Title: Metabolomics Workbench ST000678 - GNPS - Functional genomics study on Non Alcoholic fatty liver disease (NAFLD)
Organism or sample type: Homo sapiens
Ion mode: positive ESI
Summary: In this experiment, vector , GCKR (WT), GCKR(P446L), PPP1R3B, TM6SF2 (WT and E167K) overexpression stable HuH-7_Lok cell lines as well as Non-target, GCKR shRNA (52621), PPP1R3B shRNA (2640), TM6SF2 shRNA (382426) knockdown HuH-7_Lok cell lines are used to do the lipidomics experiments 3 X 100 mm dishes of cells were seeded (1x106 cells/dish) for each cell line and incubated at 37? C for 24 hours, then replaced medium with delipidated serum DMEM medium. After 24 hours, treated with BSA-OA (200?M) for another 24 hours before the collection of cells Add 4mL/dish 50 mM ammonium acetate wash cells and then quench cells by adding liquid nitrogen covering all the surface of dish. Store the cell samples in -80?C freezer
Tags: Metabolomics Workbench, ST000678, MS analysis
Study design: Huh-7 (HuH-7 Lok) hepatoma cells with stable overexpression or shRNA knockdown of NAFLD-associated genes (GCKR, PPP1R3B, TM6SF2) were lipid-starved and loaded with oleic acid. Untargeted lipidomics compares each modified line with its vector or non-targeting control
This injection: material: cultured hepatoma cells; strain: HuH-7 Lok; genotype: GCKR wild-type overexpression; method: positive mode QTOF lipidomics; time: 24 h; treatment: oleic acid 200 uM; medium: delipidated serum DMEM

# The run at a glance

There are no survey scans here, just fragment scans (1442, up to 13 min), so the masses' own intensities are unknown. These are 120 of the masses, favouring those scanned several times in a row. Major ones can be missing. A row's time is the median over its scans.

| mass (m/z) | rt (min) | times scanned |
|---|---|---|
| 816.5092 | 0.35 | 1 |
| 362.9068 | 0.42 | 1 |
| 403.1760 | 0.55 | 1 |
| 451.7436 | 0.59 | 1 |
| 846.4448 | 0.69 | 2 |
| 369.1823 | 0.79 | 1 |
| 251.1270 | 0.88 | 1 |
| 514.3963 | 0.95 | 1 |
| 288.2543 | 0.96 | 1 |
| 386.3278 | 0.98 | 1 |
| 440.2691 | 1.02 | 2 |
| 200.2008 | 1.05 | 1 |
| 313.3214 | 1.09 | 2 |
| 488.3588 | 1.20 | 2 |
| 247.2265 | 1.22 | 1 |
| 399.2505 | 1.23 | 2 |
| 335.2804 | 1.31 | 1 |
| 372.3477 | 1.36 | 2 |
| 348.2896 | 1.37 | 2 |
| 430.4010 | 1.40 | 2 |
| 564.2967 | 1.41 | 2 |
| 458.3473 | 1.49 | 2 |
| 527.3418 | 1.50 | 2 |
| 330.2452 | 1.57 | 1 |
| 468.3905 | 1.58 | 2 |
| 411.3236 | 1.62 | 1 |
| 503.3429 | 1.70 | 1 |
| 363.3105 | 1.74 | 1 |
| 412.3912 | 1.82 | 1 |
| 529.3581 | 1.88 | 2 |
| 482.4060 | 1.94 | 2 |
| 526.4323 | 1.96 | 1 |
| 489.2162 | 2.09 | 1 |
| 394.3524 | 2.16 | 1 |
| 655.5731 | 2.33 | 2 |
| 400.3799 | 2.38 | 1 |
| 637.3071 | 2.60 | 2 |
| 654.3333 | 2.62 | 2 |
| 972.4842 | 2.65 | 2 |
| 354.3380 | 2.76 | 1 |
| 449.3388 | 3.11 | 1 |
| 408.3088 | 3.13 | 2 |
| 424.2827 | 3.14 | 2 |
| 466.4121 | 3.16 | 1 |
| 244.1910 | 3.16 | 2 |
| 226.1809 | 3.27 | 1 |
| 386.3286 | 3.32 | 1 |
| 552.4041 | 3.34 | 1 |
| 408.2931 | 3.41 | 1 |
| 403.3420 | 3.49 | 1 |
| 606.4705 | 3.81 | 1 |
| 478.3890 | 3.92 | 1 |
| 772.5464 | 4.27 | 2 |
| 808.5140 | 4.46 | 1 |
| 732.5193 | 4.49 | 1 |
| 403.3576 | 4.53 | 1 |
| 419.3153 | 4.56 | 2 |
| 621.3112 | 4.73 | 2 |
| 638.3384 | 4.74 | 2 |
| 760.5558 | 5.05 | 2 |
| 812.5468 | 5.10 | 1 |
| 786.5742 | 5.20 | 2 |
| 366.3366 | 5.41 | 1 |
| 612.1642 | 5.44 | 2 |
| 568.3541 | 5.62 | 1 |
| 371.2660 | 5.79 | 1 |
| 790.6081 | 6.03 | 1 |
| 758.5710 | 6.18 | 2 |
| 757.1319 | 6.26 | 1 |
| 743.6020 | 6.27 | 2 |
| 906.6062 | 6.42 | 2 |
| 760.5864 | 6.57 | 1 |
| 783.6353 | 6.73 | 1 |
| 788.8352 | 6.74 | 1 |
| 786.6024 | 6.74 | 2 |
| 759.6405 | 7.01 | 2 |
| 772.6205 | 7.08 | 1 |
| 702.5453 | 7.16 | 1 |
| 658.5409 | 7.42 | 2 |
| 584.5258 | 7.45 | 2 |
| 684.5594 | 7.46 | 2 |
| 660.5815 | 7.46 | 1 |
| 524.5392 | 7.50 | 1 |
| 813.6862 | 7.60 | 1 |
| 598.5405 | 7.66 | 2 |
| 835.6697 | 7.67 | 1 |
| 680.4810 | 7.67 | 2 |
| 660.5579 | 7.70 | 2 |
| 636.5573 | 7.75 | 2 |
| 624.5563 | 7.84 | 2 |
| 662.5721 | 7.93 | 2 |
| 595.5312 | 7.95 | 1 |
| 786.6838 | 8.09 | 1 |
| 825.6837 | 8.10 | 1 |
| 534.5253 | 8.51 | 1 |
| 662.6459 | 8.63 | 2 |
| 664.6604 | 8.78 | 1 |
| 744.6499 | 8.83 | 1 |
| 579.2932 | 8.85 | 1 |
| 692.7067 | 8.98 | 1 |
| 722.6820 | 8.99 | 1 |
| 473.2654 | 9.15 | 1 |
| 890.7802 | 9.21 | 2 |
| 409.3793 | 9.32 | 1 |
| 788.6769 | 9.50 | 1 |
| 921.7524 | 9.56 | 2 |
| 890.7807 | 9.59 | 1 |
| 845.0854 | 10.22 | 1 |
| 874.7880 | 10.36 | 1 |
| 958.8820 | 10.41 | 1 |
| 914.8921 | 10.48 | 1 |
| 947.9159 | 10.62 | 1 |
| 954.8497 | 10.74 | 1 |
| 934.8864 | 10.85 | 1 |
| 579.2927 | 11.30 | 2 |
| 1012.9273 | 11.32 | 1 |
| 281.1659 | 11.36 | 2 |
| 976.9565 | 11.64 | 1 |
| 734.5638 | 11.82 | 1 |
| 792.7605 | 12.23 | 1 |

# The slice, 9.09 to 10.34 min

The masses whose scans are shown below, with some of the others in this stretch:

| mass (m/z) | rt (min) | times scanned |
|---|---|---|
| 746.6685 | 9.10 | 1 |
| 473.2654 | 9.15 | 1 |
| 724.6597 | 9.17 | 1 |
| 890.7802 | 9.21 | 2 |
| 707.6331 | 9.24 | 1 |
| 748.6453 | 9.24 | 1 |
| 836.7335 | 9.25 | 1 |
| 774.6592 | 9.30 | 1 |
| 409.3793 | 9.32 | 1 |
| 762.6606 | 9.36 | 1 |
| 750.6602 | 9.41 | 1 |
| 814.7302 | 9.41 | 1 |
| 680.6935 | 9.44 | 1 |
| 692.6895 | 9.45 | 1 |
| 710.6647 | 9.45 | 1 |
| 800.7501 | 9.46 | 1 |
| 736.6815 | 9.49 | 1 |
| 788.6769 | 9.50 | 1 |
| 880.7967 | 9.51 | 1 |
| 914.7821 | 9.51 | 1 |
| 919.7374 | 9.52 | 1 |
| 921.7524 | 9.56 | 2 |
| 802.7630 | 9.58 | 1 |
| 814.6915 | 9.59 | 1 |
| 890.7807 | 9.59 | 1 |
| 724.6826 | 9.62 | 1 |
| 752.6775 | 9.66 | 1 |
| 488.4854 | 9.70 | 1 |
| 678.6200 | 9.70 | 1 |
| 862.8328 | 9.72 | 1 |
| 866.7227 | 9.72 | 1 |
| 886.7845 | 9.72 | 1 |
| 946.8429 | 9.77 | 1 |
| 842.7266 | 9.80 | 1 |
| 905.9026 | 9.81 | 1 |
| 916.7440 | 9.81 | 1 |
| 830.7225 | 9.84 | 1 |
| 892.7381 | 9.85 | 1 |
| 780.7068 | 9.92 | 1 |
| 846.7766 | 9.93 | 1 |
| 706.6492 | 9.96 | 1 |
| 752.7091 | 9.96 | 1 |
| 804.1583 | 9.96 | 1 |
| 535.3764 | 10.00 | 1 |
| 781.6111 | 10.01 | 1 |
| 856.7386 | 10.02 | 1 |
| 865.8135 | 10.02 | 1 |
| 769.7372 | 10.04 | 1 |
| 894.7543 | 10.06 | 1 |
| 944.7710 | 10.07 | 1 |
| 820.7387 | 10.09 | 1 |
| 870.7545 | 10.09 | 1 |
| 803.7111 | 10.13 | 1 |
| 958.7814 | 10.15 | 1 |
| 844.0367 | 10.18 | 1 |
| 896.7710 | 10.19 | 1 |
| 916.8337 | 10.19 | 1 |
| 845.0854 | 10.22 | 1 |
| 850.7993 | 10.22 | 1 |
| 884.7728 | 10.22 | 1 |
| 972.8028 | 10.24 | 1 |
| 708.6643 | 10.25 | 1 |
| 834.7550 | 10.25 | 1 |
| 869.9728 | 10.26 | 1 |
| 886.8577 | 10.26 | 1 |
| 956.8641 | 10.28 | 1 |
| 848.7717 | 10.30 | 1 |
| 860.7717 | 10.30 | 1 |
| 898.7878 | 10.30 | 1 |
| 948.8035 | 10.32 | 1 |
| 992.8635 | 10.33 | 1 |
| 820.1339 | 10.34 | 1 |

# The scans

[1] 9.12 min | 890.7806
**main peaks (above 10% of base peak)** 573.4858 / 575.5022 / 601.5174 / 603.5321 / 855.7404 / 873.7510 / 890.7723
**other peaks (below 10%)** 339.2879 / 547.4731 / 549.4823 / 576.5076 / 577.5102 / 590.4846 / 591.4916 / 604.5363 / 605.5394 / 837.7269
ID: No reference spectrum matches. No confident formula. Losses from the precursor: NH3 to 873.7510, H2O + NH3 to 855.7404.

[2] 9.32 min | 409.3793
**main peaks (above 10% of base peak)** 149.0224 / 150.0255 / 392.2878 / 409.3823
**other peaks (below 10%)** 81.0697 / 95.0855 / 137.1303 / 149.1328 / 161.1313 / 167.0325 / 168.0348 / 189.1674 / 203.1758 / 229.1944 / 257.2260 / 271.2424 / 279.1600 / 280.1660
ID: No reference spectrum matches. No confident formula. Small ions: 149.1328 C11H17+, 95.0855 C7H11+, 81.0697 C6H9+.

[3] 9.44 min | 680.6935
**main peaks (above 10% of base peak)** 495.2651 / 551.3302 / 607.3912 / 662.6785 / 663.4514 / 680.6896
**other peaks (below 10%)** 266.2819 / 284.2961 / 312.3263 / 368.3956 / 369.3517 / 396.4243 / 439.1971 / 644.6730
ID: Ion C44H90NO3+, likely [M+H]+ of C44H89NO3; structure open.

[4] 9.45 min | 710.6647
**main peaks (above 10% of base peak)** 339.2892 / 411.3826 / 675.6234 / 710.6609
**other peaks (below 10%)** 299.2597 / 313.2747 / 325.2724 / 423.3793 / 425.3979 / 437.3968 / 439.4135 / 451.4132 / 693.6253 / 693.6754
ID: Ion formula C44H88NO5+; adduct and structure open.

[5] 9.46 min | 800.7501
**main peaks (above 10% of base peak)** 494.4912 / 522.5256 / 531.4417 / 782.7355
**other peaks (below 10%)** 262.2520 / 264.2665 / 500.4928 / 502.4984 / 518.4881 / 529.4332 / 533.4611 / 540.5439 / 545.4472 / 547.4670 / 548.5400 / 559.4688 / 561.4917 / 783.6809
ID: Ion C52H98NO4+, likely [M+H]+ of C52H97NO4; structure open. Confidence 0.86.
Peak formulas, by exact mass:
262.2520 C18H32N+
494.4912 C32H64NO2+
502.4984 C34H64NO+
522.5256 C34H68NO2+
531.4417 C34H59O4+
548.5400 C36H70NO2+
559.4688 C36H63O4+
782.7355 C52H96NO3+
Chance of each structure for C52H97NO4 [M+H]+:
CCCCCC=CCC=CCCCCCCCC(=O)OCC(NC(=O)CCCCCCCCCCCCCCC)C(O)C=CCCCCCCCCCCCCC (in silico): 0.08
CCCCCC=CCC=CCCCCCCCC(=O)NC(COC(=O)CCCCCCCCCCCCCCC)C(O)C=CCCCCCCCCCCCCC (in silico): 0.03
other: 0.89

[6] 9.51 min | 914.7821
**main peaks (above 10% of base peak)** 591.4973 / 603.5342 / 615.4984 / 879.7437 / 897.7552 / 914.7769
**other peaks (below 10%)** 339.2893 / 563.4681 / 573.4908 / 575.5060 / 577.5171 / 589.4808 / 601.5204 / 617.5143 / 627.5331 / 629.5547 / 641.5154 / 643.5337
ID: Tentative composition C57H104NO7+.
Peak formulas, by exact mass:
339.2893 C21H39O3+
563.4681 C35H63O5+
575.5060 C37H67O4+
577.5171 C37H69O4+
589.4808 C37H65O5+
591.4973 C37H67O5+
601.5204 C39H69O4+
603.5342 C39H71O4+
615.4984 C39H67O5+
617.5143 C39H69O5+
627.5331 C41H71O4+
641.5154 C41H69O5+
879.7437 C57H99O6+
897.7552 C57H101O7+
914.7769 C57H104NO7+ (precursor)

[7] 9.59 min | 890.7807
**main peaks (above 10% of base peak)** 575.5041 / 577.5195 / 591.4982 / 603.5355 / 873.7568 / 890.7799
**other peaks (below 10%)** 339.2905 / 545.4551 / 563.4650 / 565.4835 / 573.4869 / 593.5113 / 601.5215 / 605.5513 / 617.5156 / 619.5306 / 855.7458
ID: Tentative composition C55H104NO7+.
Peak formulas, by exact mass:
573.4869 C37H65O4+
575.5041 C37H67O4+
577.5195 C37H69O4+
591.4982 C37H67O5+
603.5355 C39H71O4+
617.5156 C39H69O5+
619.5306 C39H71O5+
855.7458 C55H99O6+
873.7568 C55H101O7+
890.7799 C55H104NO7+ (precursor)

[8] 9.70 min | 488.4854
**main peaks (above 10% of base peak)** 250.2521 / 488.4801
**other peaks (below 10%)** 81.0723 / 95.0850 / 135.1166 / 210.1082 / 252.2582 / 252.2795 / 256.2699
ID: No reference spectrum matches. Candidate ion formulas, none certain: C33H62NO+ 0.50.

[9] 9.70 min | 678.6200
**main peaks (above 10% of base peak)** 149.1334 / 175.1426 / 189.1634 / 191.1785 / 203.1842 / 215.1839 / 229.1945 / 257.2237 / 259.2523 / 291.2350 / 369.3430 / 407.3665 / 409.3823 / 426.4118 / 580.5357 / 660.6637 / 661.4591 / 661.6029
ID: Tentative composition C46H80NO2+.

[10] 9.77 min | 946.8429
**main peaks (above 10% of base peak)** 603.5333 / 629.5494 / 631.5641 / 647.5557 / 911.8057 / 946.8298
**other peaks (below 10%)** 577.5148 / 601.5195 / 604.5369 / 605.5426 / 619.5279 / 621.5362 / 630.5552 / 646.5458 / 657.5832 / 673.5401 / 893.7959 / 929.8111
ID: Tentative composition C59H112NO7+.
Peak formulas, by exact mass:
601.5195 C39H69O4+
603.5333 C39H71O4+
619.5279 C39H71O5+
629.5494 C41H73O4+
631.5641 C41H75O4+
657.5832 C43H77O4+
893.7959 C59H105O5+
911.8057 C59H107O6+
929.8111 C59H109O7+

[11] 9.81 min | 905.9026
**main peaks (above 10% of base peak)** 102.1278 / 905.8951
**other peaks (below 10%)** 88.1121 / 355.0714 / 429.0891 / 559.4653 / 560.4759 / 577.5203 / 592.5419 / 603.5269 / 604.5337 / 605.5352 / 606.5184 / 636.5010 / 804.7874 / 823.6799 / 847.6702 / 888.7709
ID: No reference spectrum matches. No confident formula. Small ions: 102.1278 C6H16N+, 88.1121 C5H14N+.

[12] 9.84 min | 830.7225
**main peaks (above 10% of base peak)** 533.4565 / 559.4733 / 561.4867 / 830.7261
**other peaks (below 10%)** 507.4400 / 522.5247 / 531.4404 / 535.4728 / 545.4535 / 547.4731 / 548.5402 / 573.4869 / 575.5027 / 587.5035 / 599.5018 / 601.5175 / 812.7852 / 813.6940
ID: Ion formula C52H96NO6+; adduct and structure open. Confidence 0.97.
Peak formulas, by exact mass:
507.4400 C32H59O4+
522.5247 C34H68NO2+
531.4404 C34H59O4+
533.4565 C34H61O4+
535.4728 C34H63O4+
545.4535 C35H61O4+
547.4731 C35H63O4+
548.5402 C36H70NO2+
559.4733 C36H63O4+
561.4867 C36H65O4+
573.4869 C37H65O4+
575.5027 C37H67O4+
587.5035 C38H67O4+
599.5018 C39H67O4+
601.5175 C39H69O4+
813.6940 C52H93O6+
830.7261 C52H96NO6+ (precursor)

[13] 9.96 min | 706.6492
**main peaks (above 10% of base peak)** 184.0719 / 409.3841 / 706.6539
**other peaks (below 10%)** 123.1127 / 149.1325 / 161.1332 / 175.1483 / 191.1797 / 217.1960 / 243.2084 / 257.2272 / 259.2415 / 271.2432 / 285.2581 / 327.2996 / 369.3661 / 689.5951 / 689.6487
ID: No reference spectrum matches. No confident formula. Small ions: 161.1332 C12H17+, 149.1325 C11H17+.

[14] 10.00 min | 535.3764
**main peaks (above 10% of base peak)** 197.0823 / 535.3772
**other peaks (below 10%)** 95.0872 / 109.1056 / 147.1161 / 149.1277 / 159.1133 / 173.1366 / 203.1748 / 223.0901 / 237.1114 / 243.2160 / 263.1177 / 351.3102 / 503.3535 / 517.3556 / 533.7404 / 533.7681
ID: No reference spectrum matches. No confident formula. Small ions: 149.1277 C6H17N2O2+, 147.1161 C11H15+.

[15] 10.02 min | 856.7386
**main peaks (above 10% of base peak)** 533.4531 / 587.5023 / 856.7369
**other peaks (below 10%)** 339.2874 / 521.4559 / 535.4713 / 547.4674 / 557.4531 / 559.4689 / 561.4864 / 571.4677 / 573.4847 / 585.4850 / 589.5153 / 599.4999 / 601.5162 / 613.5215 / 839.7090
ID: [M+NH4]+ of TG 51:5, C54H94O6 (rule-based lipid annotation).
Peak formulas, by exact mass:
339.2874 C21H39O3+
521.4559 C33H61O4+
533.4531 C34H61O4+
535.4713 C34H63O4+
557.4531 C36H61O4+
559.4689 C36H63O4+
561.4864 C36H65O4+
573.4847 C37H65O4+
585.4850 C38H65O4+
587.5023 C38H67O4+
589.5153 C38H69O4+
599.4999 C39H67O4+
601.5162 C39H69O4+
613.5215 C40H69O4+
839.7090 C54H95O6+
856.7369 C54H98NO6+ (precursor)

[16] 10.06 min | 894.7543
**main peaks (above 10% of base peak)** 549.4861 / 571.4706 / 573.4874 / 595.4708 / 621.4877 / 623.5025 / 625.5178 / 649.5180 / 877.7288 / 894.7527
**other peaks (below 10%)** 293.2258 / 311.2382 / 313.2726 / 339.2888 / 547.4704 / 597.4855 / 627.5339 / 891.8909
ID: triacylglycerol; TG 54:7; C57H96O6; [M+NH4]+.
Peak formulas, by exact mass:
293.2258 C22H29+
311.2382 C22H31O+
313.2726 C19H37O3+
339.2888 C21H39O3+
547.4704 C35H63O4+
549.4861 C35H65O4+
571.4706 C37H63O4+
573.4874 C37H65O4+
595.4708 C39H63O4+
597.4855 C39H65O4+
621.4877 C41H65O4+
623.5025 C41H67O4+
625.5178 C41H69O4+
627.5339 C41H71O4+
649.5180 C43H69O4+
877.7288 C57H97O6+
894.7527 C57H100NO6+ (precursor)

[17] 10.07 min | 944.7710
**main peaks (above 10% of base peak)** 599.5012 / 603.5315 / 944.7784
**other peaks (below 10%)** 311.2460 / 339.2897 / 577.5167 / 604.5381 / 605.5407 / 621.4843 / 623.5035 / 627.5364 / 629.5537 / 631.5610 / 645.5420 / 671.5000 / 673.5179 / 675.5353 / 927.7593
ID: Formula only (level 4): ion C61H102NO6+; adduct uncertain.
Peak formulas, by exact mass:
339.2897 C21H39O3+
577.5167 C37H69O4+
599.5012 C39H67O4+
603.5315 C39H71O4+
605.5407 C38H71NO4+•
621.4843 C41H65O4+
623.5035 C41H67O4+
629.5537 C44H71NO+•
645.5420 C41H73O5+
671.5000 C45H67O4+
673.5179 C45H69O4+
675.5353 C45H71O4+
944.7784 C61H102NO6+ (precursor)

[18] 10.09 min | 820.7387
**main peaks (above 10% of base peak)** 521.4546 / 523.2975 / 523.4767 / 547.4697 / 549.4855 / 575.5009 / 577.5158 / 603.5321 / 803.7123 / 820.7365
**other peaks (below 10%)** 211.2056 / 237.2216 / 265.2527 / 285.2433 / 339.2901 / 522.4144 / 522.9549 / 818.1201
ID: triacylglycerol; TG 48:2; C51H94O6; [M+NH4]+.
Peak formulas, by exact mass:
237.2216 C16H29O+
265.2527 C18H33O+
285.2433 C17H33O3+
339.2901 C21H39O3+
521.4546 C33H61O4+
522.4144 C31H56NO5+
547.4697 C35H63O4+
549.4855 C35H65O4+
575.5009 C37H67O4+
577.5158 C37H69O4+
603.5321 C39H71O4+
803.7123 C51H95O6+
820.7365 C51H98NO6+ (precursor)

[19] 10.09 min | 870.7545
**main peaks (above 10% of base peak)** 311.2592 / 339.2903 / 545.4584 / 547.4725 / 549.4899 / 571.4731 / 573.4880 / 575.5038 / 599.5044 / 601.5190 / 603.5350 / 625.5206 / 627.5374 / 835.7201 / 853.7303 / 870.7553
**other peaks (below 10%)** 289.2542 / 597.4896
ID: Ion formula C55H100NO6+; adduct and structure open. Confidence 0.99.
Peak formulas, by exact mass:
311.2592 C19H35O3+
339.2903 C21H39O3+
545.4584 C35H61O4+
547.4725 C35H63O4+
571.4731 C37H63O4+
573.4880 C37H65O4+
575.5038 C37H67O4+
597.4896 C39H65O4+
599.5044 C39H67O4+
601.5190 C39H69O4+
603.5350 C39H71O4+
625.5206 C41H69O4+
627.5374 C41H71O4+
835.7201 C55H95O5+
853.7303 C55H97O6+
870.7553 C55H100NO6+ (precursor)

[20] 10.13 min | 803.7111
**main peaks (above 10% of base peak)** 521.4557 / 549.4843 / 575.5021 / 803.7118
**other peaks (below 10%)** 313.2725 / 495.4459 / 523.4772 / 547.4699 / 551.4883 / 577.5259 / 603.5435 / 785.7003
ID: Comes out with scan 18, and together they fit one molecule, C51H94O6, as [M+NH4]+ there and [M+H]+ here. The ion is then C51H95O6+.
Peak formulas, by exact mass:
521.4557 C33H61O4+
547.4699 C35H63O4+
549.4843 C35H65O4+
575.5021 C37H67O4+
785.7003 C51H93O5+
803.7118 C51H95O6+ (precursor)

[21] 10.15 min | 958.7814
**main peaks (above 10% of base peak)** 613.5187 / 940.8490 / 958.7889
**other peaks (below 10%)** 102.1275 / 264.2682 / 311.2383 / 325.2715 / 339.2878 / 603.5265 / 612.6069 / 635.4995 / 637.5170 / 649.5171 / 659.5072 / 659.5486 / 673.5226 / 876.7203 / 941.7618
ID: Ion formula C62H104NO6+; adduct and structure open. Confidence 0.98.
Peak formulas, by exact mass:
264.2682 C18H34N+
311.2383 C22H31O+
325.2715 C20H37O3+
339.2878 C21H39O3+
612.6069 C42H78NO+
613.5187 C40H69O4+
635.4995 C42H67O4+
637.5170 C42H69O4+
649.5171 C43H69O4+
876.7203 C60H94NO3+
941.7618 C62H101O6+
958.7889 C62H104NO6+ (precursor)

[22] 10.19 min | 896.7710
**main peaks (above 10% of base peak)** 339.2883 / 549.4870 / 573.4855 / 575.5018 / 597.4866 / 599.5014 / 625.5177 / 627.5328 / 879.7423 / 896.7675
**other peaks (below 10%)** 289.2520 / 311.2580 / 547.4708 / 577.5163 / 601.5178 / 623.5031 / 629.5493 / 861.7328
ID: triacylglycerol; TG 54:6; C57H98O6; [M+NH4]+.
Peak formulas, by exact mass:
289.2520 C20H33O+
311.2580 C19H35O3+
339.2883 C21H39O3+
547.4708 C35H63O4+
549.4870 C35H65O4+
573.4855 C37H65O4+
575.5018 C37H67O4+
577.5163 C37H69O4+
597.4866 C39H65O4+
599.5014 C39H67O4+
601.5178 C39H69O4+
623.5031 C41H67O4+
625.5177 C41H69O4+
627.5328 C41H71O4+
629.5493 C41H73O4+
861.7328 C57H97O5+
879.7423 C57H99O6+
896.7675 C57H102NO6+ (precursor)

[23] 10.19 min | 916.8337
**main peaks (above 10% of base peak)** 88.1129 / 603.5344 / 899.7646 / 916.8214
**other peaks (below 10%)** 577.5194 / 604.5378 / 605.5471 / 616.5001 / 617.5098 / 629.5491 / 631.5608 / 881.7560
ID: Ion formula C58H110NO6+; adduct and structure open. Confidence 0.98.
Peak formulas, by exact mass:
577.5194 C37H69O4+
603.5344 C39H71O4+
605.5471 C39H73O4+
617.5098 C39H69O5+
916.8214 C58H110NO6+ (precursor)

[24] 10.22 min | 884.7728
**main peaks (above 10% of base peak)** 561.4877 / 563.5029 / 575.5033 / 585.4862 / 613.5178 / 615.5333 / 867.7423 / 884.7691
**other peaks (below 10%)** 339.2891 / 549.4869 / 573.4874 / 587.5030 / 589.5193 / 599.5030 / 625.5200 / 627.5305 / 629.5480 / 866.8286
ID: Level 3: TG 53:5 | C56H98O6 | [M+NH4]+.
Peak formulas, by exact mass:
339.2891 C21H39O3+
549.4869 C35H65O4+
561.4877 C36H65O4+
563.5029 C36H67O4+
573.4874 C37H65O4+
575.5033 C37H67O4+
585.4862 C38H65O4+
587.5030 C38H67O4+
589.5193 C38H69O4+
599.5030 C39H67O4+
613.5178 C40H69O4+
615.5333 C40H71O4+
625.5200 C41H69O4+
627.5305 C41H71O4+
629.5480 C41H73O4+
867.7423 C56H99O6+
884.7691 C56H102NO6+ (precursor)

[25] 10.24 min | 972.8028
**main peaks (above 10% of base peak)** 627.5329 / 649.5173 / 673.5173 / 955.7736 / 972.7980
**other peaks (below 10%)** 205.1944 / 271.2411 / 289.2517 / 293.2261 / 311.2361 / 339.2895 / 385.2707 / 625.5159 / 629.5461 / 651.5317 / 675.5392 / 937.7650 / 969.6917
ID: [M+NH4]+ of TG 60:10, C63H102O6 (rule-based lipid annotation). Sum composition; the individual chains are not resolved.
Peak formulas, by exact mass:
271.2411 C20H31+
289.2517 C20H33O+
293.2261 C22H29+
311.2361 C22H31O+
339.2895 C21H39O3+
625.5159 C41H69O4+
627.5329 C41H71O4+
629.5461 C41H73O4+
649.5173 C43H69O4+
673.5173 C45H69O4+
955.7736 C63H103O6+
972.7980 C63H106NO6+ (precursor)

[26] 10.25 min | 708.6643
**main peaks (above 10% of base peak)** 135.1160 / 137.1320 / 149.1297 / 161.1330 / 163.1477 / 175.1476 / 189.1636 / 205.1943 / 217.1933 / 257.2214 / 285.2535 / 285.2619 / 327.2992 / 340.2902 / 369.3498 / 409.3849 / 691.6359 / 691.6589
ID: Level 3: CE 21:2 | C48H82O2 | [M+NH4]+.
Peak formulas, by exact mass:
135.1160 C10H15+
137.1320 C10H17+
161.1330 C12H17+
163.1477 C12H19+
175.1476 C13H19+
189.1636 C14H21+
205.1943 C15H25+
369.3498 C27H45+
409.3849 C30H49+
691.6359 C48H83O2+
691.6589 C48H85NO+•

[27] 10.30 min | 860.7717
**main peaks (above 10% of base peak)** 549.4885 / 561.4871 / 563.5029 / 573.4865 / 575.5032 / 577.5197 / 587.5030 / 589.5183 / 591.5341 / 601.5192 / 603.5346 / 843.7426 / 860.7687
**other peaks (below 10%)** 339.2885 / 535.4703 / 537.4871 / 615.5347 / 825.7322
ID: [M+NH4]+ of TG 51:3, C54H98O6 (rule-based lipid annotation).
Peak formulas, by exact mass:
339.2885 C21H39O3+
535.4703 C34H63O4+
537.4871 C34H65O4+
549.4885 C35H65O4+
561.4871 C36H65O4+
563.5029 C36H67O4+
573.4865 C37H65O4+
575.5032 C37H67O4+
577.5197 C37H69O4+
587.5030 C38H67O4+
589.5183 C38H69O4+
591.5341 C38H71O4+
601.5192 C39H69O4+
603.5346 C39H71O4+
615.5347 C40H71O4+
825.7322 C54H97O5+
843.7426 C54H99O6+
860.7687 C54H102NO6+ (precursor)

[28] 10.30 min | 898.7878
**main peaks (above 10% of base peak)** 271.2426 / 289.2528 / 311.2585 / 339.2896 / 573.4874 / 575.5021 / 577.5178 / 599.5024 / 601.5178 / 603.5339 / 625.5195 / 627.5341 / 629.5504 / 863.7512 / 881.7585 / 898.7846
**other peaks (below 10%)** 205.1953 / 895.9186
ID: Lipid: TG 54:5 (C57H100O6, [M+NH4]+).
Peak formulas, by exact mass:
205.1953 C15H25+
271.2426 C20H31+
289.2528 C20H33O+
311.2585 C19H35O3+
339.2896 C21H39O3+
573.4874 C37H65O4+
575.5021 C37H67O4+
577.5178 C37H69O4+
599.5024 C39H67O4+
601.5178 C39H69O4+
603.5339 C39H71O4+
625.5195 C41H69O4+
627.5341 C41H71O4+
629.5504 C41H73O4+
863.7512 C57H99O5+
881.7585 C57H101O6+
898.7846 C57H104NO6+ (precursor)

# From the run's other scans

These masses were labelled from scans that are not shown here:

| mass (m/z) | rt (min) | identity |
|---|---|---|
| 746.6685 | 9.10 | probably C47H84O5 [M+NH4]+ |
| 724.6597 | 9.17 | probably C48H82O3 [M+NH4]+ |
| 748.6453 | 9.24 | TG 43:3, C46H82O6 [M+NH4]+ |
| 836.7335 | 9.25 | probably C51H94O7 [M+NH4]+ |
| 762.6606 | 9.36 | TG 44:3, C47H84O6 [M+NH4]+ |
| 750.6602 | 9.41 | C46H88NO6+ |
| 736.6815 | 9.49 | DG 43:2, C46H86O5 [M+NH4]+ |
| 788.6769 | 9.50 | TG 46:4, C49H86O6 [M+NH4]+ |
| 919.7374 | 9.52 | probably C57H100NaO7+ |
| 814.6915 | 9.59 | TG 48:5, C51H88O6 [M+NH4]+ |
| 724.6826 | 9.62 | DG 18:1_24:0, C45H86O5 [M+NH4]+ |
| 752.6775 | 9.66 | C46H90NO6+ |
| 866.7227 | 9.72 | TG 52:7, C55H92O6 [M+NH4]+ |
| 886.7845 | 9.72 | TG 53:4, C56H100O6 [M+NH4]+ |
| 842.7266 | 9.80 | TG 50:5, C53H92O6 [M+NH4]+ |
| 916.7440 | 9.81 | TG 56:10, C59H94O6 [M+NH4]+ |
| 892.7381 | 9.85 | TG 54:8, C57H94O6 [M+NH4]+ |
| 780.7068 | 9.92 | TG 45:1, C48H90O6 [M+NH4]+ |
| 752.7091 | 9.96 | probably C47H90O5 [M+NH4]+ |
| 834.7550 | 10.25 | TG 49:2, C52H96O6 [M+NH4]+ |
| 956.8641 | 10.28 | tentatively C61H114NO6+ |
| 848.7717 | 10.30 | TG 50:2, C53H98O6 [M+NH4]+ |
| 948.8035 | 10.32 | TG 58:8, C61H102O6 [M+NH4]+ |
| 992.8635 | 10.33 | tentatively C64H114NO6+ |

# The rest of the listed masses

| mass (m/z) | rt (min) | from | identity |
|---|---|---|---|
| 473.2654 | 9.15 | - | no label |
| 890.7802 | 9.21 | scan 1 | no label |
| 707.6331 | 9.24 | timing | probably [M+H]+ of the molecule that gives 724.6597 (C48H82O3) |
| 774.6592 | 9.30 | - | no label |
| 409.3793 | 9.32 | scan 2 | no label |
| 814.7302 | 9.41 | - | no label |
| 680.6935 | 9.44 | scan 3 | probably C44H89NO3 [M+H]+ |
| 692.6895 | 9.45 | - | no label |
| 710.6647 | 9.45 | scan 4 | probably C44H88NO5+ |
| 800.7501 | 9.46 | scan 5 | probably C52H97NO4 [M+H]+ |
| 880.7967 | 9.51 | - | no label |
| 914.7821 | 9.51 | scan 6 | tentatively C57H104NO7+ |
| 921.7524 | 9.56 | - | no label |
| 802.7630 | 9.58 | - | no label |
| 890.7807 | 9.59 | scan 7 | tentatively C55H104NO7+ |
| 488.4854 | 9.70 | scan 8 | no label |
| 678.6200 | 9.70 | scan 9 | tentatively C46H80NO2+ |
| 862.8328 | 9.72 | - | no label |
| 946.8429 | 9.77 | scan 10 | tentatively C59H112NO7+ |
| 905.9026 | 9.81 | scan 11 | no label |
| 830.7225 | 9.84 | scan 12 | C52H96NO6+ |
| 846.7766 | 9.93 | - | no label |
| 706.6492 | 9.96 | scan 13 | no label |
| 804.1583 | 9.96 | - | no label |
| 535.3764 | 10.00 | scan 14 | no label |
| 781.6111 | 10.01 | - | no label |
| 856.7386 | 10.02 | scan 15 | TG 51:5, C54H94O6 [M+NH4]+ |
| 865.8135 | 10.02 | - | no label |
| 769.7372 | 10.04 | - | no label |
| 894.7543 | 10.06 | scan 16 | TG 54:7, C57H96O6 [M+NH4]+ |
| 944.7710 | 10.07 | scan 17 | C61H102NO6+ |
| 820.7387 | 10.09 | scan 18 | TG 48:2, C51H94O6 [M+NH4]+ |
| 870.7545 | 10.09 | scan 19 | C55H100NO6+ |
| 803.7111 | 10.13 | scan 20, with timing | probably [M+H]+ of the molecule that gives 820.7387 (TG 48:2) |
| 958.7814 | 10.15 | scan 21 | C62H104NO6+ |
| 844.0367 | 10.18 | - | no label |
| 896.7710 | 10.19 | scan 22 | TG 54:6, C57H98O6 [M+NH4]+ |
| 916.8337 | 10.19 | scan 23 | C58H110NO6+ |
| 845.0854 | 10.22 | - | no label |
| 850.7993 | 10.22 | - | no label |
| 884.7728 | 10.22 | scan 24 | TG 53:5, C56H98O6 [M+NH4]+ |
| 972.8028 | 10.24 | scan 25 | TG 60:10, C63H102O6 [M+NH4]+ |
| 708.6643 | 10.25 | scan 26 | CE 21:2, C48H82O2 [M+NH4]+ |
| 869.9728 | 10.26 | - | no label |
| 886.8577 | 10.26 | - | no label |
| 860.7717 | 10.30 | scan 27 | TG 51:3, C54H98O6 [M+NH4]+ |
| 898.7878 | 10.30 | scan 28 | TG 54:5, C57H100O6 [M+NH4]+ |
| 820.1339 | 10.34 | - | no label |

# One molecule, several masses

- At 9.17 min, 2 masses probably come from one molecule, C48H82O3: 724.6597 [M+NH4]+ and 707.6331 [M+H]+.
- At 10.09 min, 2 masses probably come from one molecule, TG 48:2 (C51H94O6): 820.7387 [M+NH4]+ and 803.7111 [M+H]+.